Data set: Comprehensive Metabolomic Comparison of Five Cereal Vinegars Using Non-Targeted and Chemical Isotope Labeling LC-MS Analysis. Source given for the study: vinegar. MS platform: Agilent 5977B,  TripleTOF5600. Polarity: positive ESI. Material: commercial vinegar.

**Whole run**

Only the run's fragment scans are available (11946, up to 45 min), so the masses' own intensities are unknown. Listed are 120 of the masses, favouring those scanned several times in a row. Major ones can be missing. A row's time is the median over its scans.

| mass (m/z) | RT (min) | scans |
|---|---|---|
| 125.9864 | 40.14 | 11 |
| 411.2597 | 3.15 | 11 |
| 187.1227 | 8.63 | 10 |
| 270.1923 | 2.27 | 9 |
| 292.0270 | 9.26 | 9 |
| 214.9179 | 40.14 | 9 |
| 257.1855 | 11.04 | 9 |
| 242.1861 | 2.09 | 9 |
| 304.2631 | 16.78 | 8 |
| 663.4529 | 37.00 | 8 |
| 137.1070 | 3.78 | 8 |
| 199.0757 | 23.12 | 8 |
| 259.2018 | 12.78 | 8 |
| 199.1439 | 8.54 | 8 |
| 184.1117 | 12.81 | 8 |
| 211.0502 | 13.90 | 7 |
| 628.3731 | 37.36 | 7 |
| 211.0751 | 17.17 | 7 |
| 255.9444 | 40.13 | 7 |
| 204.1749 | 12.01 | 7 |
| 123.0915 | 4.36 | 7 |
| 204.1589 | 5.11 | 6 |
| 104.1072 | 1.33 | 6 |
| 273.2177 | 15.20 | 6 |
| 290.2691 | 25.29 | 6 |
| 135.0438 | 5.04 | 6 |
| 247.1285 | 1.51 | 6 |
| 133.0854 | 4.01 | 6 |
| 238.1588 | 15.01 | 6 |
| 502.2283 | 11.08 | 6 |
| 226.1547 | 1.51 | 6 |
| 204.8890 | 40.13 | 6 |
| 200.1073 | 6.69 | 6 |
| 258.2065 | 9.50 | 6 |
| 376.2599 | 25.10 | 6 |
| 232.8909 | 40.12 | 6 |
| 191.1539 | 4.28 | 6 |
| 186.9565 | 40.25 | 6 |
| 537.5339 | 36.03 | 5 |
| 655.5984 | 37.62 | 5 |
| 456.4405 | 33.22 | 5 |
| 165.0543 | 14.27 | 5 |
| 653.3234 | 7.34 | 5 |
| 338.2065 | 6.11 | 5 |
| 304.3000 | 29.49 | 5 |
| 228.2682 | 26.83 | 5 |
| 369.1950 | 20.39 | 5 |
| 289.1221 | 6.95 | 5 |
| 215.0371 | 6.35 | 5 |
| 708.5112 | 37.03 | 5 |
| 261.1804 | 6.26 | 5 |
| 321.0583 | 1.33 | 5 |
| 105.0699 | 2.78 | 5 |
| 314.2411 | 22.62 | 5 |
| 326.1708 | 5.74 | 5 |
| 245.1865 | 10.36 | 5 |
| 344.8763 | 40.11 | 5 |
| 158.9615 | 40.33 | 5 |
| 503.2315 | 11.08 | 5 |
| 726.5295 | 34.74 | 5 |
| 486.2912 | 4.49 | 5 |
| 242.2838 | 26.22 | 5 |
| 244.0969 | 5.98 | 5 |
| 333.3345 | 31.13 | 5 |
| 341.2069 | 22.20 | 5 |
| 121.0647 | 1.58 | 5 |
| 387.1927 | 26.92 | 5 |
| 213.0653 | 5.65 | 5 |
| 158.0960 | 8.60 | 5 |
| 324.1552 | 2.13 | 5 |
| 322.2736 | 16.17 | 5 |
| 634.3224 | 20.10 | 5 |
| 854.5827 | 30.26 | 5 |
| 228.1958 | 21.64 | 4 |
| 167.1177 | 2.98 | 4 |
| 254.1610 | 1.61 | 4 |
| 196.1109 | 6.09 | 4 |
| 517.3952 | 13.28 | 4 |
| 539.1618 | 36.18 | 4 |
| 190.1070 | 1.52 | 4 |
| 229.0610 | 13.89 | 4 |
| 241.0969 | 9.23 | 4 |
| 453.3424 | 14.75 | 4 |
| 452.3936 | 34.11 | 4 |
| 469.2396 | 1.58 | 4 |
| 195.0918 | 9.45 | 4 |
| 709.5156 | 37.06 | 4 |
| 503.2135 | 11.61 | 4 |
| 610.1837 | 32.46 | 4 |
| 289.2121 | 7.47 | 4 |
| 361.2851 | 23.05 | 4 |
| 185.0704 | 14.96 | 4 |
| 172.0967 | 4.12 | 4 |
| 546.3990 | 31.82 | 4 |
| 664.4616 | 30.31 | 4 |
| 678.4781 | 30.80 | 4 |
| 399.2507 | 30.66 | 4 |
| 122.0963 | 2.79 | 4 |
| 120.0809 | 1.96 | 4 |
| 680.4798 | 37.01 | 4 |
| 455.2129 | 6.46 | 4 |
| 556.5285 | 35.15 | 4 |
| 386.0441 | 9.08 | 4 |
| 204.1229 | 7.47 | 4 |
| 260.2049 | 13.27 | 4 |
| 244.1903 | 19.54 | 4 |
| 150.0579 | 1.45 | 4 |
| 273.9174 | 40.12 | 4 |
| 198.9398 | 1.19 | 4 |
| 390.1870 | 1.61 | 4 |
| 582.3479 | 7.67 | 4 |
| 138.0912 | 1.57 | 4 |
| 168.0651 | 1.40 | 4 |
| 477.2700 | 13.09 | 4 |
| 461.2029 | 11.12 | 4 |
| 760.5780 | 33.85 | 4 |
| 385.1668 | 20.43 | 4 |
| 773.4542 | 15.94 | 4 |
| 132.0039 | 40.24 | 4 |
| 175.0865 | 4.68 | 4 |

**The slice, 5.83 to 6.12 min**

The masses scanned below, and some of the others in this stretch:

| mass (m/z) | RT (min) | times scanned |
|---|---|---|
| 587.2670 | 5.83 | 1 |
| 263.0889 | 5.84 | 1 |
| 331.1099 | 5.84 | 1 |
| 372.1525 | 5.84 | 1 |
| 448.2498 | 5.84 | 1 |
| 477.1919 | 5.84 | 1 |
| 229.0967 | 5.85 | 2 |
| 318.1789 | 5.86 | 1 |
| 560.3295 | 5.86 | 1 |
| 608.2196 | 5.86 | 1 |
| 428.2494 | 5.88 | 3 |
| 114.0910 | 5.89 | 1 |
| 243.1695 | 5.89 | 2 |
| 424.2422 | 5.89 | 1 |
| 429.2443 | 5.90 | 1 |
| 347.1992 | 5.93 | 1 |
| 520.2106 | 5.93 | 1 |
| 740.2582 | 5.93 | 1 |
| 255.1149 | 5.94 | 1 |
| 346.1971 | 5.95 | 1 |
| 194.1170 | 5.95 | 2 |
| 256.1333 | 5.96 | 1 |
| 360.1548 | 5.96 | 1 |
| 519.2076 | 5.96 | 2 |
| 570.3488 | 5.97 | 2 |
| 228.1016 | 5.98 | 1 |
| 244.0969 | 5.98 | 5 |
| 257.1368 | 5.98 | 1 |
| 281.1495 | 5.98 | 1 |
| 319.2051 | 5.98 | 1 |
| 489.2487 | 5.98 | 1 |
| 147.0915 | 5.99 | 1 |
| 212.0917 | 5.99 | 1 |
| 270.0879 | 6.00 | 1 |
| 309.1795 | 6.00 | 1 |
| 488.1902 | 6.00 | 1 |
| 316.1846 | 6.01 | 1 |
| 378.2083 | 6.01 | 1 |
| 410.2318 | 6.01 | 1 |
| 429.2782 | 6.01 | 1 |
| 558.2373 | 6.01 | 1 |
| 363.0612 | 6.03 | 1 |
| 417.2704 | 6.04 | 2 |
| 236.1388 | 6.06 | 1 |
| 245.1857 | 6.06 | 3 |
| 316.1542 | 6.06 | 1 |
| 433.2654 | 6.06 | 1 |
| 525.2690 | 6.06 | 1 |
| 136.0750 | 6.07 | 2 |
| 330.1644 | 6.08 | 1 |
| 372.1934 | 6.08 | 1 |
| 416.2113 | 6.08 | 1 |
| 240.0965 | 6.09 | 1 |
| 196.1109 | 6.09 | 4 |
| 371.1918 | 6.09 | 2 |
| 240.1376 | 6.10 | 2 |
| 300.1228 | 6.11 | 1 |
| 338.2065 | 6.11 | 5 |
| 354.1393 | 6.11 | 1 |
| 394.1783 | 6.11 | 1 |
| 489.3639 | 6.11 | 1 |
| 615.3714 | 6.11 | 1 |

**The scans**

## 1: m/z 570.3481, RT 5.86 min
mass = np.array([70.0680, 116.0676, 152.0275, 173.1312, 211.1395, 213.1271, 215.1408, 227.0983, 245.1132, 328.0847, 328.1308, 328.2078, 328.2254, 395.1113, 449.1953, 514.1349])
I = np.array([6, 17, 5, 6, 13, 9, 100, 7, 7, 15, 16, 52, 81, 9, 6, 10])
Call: C27H48N5O8+; most likely C27H47N5O8 as [M+H]+. No structure assigned. This scan alone may not settle the call. Estimated probability 0.90.

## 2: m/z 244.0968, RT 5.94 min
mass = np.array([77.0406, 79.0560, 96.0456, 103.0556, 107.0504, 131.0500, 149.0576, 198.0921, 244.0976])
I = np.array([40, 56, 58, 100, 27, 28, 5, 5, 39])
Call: Ion formula C14H14NO3+; adduct and structure open. Estimated probability 0.94.

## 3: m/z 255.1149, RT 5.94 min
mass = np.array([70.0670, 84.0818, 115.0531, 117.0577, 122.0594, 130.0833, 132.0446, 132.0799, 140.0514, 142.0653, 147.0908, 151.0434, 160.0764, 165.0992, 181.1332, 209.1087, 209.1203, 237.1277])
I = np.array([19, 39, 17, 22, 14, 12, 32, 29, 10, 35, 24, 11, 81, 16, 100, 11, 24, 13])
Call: Low-mass fragments fit 142.0653 C10H8N+, 84.0818 C5H10N+. Tentative formulas, best first: C12H19N2O2S+, score 0.38. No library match.

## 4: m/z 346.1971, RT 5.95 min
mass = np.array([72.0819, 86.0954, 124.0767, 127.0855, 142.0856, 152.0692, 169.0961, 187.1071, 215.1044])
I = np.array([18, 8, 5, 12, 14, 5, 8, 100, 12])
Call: [M+H]+ of C15H27N3O6; a weak lead is Asp-Val-Leu, CC(C)CC(NC(=O)C(NC(=O)C(N)CC(=O)O)C(C)C)C(=O)O or something close to it. Estimated probability 0.50.
Candidates for C15H27N3O6 [M+H]+, with the chance of each: Asp-Val-Leu, CC(C)CC(NC(=O)C(NC(=O)C(N)CC(=O)O)C(C)C)C(=O)O (0.11); Asp-Val-Ile, CCC(C)C(NC(=O)C(NC(=O)C(N)CC(=O)O)C(C)C)C(=O)O (0.08); not listed (0.81)

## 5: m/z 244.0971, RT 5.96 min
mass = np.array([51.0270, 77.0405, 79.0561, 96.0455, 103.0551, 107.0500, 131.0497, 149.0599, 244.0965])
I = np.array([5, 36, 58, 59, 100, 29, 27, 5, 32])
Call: Ion formula C14H14NO3+; adduct and structure open. Estimated probability 0.94.

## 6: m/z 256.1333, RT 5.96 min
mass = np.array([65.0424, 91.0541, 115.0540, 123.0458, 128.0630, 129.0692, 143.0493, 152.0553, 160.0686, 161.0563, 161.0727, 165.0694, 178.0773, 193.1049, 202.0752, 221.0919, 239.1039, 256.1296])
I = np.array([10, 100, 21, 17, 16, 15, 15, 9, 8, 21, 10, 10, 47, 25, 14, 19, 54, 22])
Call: Low-mass fragments fit 115.0540 C9H7+, 91.0541 C7H7+. No confident formula. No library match.

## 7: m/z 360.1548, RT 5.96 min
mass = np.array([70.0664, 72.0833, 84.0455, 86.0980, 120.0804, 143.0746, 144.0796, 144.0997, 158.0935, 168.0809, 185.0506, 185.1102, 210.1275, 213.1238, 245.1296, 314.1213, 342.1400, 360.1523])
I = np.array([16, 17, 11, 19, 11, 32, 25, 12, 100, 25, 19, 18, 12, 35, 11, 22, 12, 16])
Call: C18H22N3O5+; most likely C18H21N3O5 as [M+H]+. No structure assigned. This scan alone may not settle the call. Estimated probability 0.92.

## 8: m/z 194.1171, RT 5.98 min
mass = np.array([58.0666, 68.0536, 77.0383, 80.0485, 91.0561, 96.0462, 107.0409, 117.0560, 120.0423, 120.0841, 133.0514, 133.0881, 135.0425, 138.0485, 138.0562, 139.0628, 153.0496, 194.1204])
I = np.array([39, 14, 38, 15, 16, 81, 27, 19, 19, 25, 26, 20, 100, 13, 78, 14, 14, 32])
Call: Precursor loses C4H8 to 138.0562. Ion formula C11H16NO2+; adduct and structure open. This scan alone may not settle the call.

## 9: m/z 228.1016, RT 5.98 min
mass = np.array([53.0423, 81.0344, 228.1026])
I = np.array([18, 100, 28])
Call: Best ion formula, uncertain: C14H14NO2+. Estimated probability 0.67.

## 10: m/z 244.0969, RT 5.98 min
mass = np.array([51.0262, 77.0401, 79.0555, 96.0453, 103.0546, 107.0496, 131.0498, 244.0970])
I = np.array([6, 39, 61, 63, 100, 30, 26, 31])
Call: Ion formula C14H14NO3+; adduct and structure open. Estimated probability 0.94.

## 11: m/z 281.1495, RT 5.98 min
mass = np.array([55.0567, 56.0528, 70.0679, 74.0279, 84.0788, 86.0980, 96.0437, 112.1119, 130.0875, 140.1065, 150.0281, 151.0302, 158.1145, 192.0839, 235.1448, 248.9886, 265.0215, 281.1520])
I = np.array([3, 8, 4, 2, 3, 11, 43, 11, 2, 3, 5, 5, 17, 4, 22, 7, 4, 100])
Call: Precursor loses CH2O2 to 235.1448. Low-mass fragments fit 130.0875 C6H12NO2+, 112.1119 C7H14N+. No confident formula. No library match.

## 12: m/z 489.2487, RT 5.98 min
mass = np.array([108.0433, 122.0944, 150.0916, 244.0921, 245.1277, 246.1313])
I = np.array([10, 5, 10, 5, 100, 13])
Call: Best ion formula, uncertain: C28H33N4O4+. Estimated probability 0.83.

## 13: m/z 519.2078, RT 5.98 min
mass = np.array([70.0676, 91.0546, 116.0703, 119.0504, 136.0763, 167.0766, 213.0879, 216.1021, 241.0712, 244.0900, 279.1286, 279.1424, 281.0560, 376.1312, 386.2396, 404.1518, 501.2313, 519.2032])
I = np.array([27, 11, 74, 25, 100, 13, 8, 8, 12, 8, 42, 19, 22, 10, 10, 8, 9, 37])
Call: C24H31N4O9+; most likely C24H30N4O9 as [M+H]+. No structure assigned. Estimated probability 0.88.
Candidates, with the chance of each: O=C(O)CCC(NC(=O)C1CCC(=O)N1)C(=O)NC(Cc1ccc(O)cc1)C(=O)N1CCCC1C(=O)O as [M+H]+ (in silico) (0.09); NC(CCC(=O)O)C(=O)NC(CCC(=O)O)C(=O)NC(Cc1ccc(O)cc1)C(=O)N1CCCC1C(=O)O as [M+H-H2O]+ (in silico) (0.03); not listed (0.88)

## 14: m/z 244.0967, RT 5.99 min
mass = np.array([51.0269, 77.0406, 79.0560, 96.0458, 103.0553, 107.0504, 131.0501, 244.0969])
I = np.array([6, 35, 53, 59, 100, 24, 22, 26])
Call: Ion formula C14H14NO3+; adduct and structure open. This scan alone may not settle the call.

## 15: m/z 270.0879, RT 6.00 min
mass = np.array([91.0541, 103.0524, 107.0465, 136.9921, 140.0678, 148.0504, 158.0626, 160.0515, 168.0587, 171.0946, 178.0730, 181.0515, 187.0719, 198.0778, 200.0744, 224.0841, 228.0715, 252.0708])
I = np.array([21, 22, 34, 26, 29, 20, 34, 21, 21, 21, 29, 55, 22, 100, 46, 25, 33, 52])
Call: Precursor loses CH2O2 to 224.0841. Low-mass fragments fit 91.0541 C7H7+. No confident formula. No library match.

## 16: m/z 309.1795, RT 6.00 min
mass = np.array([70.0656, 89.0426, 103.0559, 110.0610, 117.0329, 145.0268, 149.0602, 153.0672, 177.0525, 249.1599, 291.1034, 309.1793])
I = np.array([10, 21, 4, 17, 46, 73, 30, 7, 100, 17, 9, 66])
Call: Precursor loses C2H4O2 to 249.1599. Best ion formula, uncertain: C16H25N2O4+.

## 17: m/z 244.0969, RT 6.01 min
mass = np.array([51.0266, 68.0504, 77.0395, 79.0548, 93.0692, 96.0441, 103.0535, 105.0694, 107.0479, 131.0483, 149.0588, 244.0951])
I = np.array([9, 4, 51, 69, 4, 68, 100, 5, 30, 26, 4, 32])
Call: Ion formula C14H14NO3+; adduct and structure open. Estimated probability 1.00.

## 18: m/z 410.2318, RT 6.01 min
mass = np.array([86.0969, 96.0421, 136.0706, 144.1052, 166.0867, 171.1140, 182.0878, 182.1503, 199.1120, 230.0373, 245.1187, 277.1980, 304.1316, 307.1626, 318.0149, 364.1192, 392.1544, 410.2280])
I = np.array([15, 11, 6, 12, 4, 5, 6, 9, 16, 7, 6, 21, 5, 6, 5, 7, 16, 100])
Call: Low-mass fragments fit 86.0969 C5H12N+. No confident formula. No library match.

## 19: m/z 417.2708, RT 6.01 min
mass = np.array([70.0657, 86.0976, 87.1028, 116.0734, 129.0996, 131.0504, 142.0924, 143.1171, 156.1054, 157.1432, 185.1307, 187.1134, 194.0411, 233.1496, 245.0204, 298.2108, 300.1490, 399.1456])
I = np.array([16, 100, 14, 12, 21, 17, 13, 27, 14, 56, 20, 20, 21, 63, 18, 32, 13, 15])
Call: Low-mass fragments fit 86.0976 C5H12N+, 70.0657 C4H8N+. No confident formula. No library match.

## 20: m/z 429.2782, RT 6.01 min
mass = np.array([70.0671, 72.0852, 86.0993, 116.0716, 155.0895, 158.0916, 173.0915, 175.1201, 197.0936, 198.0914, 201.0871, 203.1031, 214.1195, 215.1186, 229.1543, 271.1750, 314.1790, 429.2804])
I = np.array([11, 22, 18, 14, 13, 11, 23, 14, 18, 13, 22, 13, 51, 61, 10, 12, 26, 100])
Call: Low-mass fragments fit 116.0716 C5H10NO2+. No confident formula. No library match.

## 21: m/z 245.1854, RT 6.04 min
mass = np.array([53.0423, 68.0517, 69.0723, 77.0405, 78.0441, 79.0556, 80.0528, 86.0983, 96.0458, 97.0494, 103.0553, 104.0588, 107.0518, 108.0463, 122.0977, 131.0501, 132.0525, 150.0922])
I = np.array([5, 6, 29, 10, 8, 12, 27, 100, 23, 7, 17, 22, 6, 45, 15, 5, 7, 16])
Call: Best ion formula, uncertain: C12H25N2O3+. This scan alone may not settle the call. Much of the strong signal is not assigned to this ion.

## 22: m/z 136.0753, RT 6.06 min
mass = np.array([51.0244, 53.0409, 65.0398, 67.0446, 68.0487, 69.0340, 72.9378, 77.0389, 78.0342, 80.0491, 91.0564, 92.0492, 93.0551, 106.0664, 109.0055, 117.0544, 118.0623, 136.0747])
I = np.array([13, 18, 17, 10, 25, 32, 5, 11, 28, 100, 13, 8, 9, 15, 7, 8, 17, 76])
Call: Ion formula C8H10NO+; adduct and structure open. May be an in-source fragment. Estimated probability 1.00.

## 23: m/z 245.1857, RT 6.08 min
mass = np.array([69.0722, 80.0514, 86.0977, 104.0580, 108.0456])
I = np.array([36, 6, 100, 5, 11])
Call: Ion formula C12H25N2O3+; adduct and structure open. May be an in-source fragment. Estimated probability 1.00.

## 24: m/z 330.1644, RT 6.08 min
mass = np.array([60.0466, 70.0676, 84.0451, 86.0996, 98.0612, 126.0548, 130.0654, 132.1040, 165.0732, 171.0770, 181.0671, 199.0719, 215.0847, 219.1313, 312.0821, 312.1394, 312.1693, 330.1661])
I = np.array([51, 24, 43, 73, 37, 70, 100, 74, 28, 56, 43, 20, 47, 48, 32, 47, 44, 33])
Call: Best ion formula, uncertain: C14H24N3O6+.

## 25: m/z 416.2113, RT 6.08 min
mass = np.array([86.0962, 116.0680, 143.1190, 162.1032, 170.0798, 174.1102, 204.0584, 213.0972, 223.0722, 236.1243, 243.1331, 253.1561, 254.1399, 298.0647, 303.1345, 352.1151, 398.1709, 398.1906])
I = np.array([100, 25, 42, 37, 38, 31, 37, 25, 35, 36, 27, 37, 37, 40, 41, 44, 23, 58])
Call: Low-mass fragments fit 143.1190 C7H15N2O+, 86.0962 C5H12N+. No confident formula. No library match.

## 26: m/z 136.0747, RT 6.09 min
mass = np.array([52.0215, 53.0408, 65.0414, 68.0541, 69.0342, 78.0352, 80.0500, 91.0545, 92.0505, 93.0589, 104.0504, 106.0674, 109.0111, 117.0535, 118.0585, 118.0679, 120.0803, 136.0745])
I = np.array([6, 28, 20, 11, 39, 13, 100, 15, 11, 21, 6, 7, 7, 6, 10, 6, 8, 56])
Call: Precursor loses CH3NO to 91.0545. Low-mass fragments fit 92.0505 C6H6N+, 91.0545 C7H7+, 80.0500 C5H6N+, 78.0352 C5H4N+, 69.0342 C4H5O+. Tentative formulas, best first: C8H10NO+, score 0.69. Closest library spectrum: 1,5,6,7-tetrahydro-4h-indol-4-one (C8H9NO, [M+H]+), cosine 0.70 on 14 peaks; too weak to name it.

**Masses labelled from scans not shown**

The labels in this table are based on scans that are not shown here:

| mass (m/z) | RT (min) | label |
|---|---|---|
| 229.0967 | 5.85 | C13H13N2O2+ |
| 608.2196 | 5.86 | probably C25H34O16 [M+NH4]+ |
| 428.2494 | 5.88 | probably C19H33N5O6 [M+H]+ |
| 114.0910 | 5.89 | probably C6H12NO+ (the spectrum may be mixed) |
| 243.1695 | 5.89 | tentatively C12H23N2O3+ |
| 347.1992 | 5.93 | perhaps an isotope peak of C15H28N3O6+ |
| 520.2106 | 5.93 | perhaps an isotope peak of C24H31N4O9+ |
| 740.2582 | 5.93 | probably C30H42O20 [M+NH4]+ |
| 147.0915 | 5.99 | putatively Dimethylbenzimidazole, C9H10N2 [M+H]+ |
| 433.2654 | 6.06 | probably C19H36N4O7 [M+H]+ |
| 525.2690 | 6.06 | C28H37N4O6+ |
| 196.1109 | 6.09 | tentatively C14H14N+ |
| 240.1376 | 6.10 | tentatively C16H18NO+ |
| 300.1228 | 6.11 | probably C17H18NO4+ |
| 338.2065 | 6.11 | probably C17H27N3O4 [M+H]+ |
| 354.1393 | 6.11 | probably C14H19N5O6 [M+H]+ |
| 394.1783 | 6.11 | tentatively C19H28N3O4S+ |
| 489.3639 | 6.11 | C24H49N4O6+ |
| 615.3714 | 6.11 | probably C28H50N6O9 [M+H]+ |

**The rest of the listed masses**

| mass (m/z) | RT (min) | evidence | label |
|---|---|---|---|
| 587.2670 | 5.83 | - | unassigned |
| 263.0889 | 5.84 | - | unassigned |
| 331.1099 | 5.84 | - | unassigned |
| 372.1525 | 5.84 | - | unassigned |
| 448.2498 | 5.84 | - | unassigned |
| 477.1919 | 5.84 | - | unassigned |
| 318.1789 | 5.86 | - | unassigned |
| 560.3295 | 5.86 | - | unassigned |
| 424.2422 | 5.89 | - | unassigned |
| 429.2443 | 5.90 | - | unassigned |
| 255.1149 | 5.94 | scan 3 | unassigned |
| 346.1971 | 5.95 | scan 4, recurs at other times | tentatively Asp-Val-Leu or an isomer, C15H27N3O6 [M+H]+ (perhaps background, or a peak's tail) |
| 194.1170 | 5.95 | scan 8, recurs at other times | probably C11H16NO2+ (perhaps background, or a peak's tail) |
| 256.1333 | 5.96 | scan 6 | unassigned |
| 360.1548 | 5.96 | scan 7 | probably C18H21N3O5 [M+H]+ |
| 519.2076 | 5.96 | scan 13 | probably C24H30N4O9 [M+H]+ |
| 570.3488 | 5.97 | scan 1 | probably C27H47N5O8 [M+H]+ |
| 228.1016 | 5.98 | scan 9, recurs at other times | tentatively C14H14NO2+ (perhaps background, or a peak's tail) |
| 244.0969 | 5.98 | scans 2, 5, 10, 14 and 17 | C14H14NO3+ |
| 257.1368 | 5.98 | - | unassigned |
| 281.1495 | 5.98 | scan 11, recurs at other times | unassigned (perhaps background, or a peak's tail) |
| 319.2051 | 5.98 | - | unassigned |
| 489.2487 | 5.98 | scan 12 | tentatively C28H33N4O4+ |
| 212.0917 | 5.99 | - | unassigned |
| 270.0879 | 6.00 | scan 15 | unassigned |
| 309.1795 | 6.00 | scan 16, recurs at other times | tentatively C16H25N2O4+ (perhaps background, or a peak's tail) |
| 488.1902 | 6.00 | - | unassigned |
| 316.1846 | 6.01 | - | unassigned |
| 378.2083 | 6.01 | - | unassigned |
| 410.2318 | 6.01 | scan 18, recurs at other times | unassigned (perhaps background, or a peak's tail) |
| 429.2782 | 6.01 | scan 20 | unassigned |
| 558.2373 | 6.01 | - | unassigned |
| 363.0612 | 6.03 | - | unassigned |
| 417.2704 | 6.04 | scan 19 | unassigned |
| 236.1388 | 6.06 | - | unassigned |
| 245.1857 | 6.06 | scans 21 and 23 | tentatively C12H25N2O3+ (the spectrum may be mixed) |
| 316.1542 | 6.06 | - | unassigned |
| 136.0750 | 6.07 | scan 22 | C8H10NO+ |
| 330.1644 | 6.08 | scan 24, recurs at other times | tentatively C14H24N3O6+ (perhaps background, or a peak's tail) |
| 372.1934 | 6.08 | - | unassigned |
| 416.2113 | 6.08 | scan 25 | unassigned |
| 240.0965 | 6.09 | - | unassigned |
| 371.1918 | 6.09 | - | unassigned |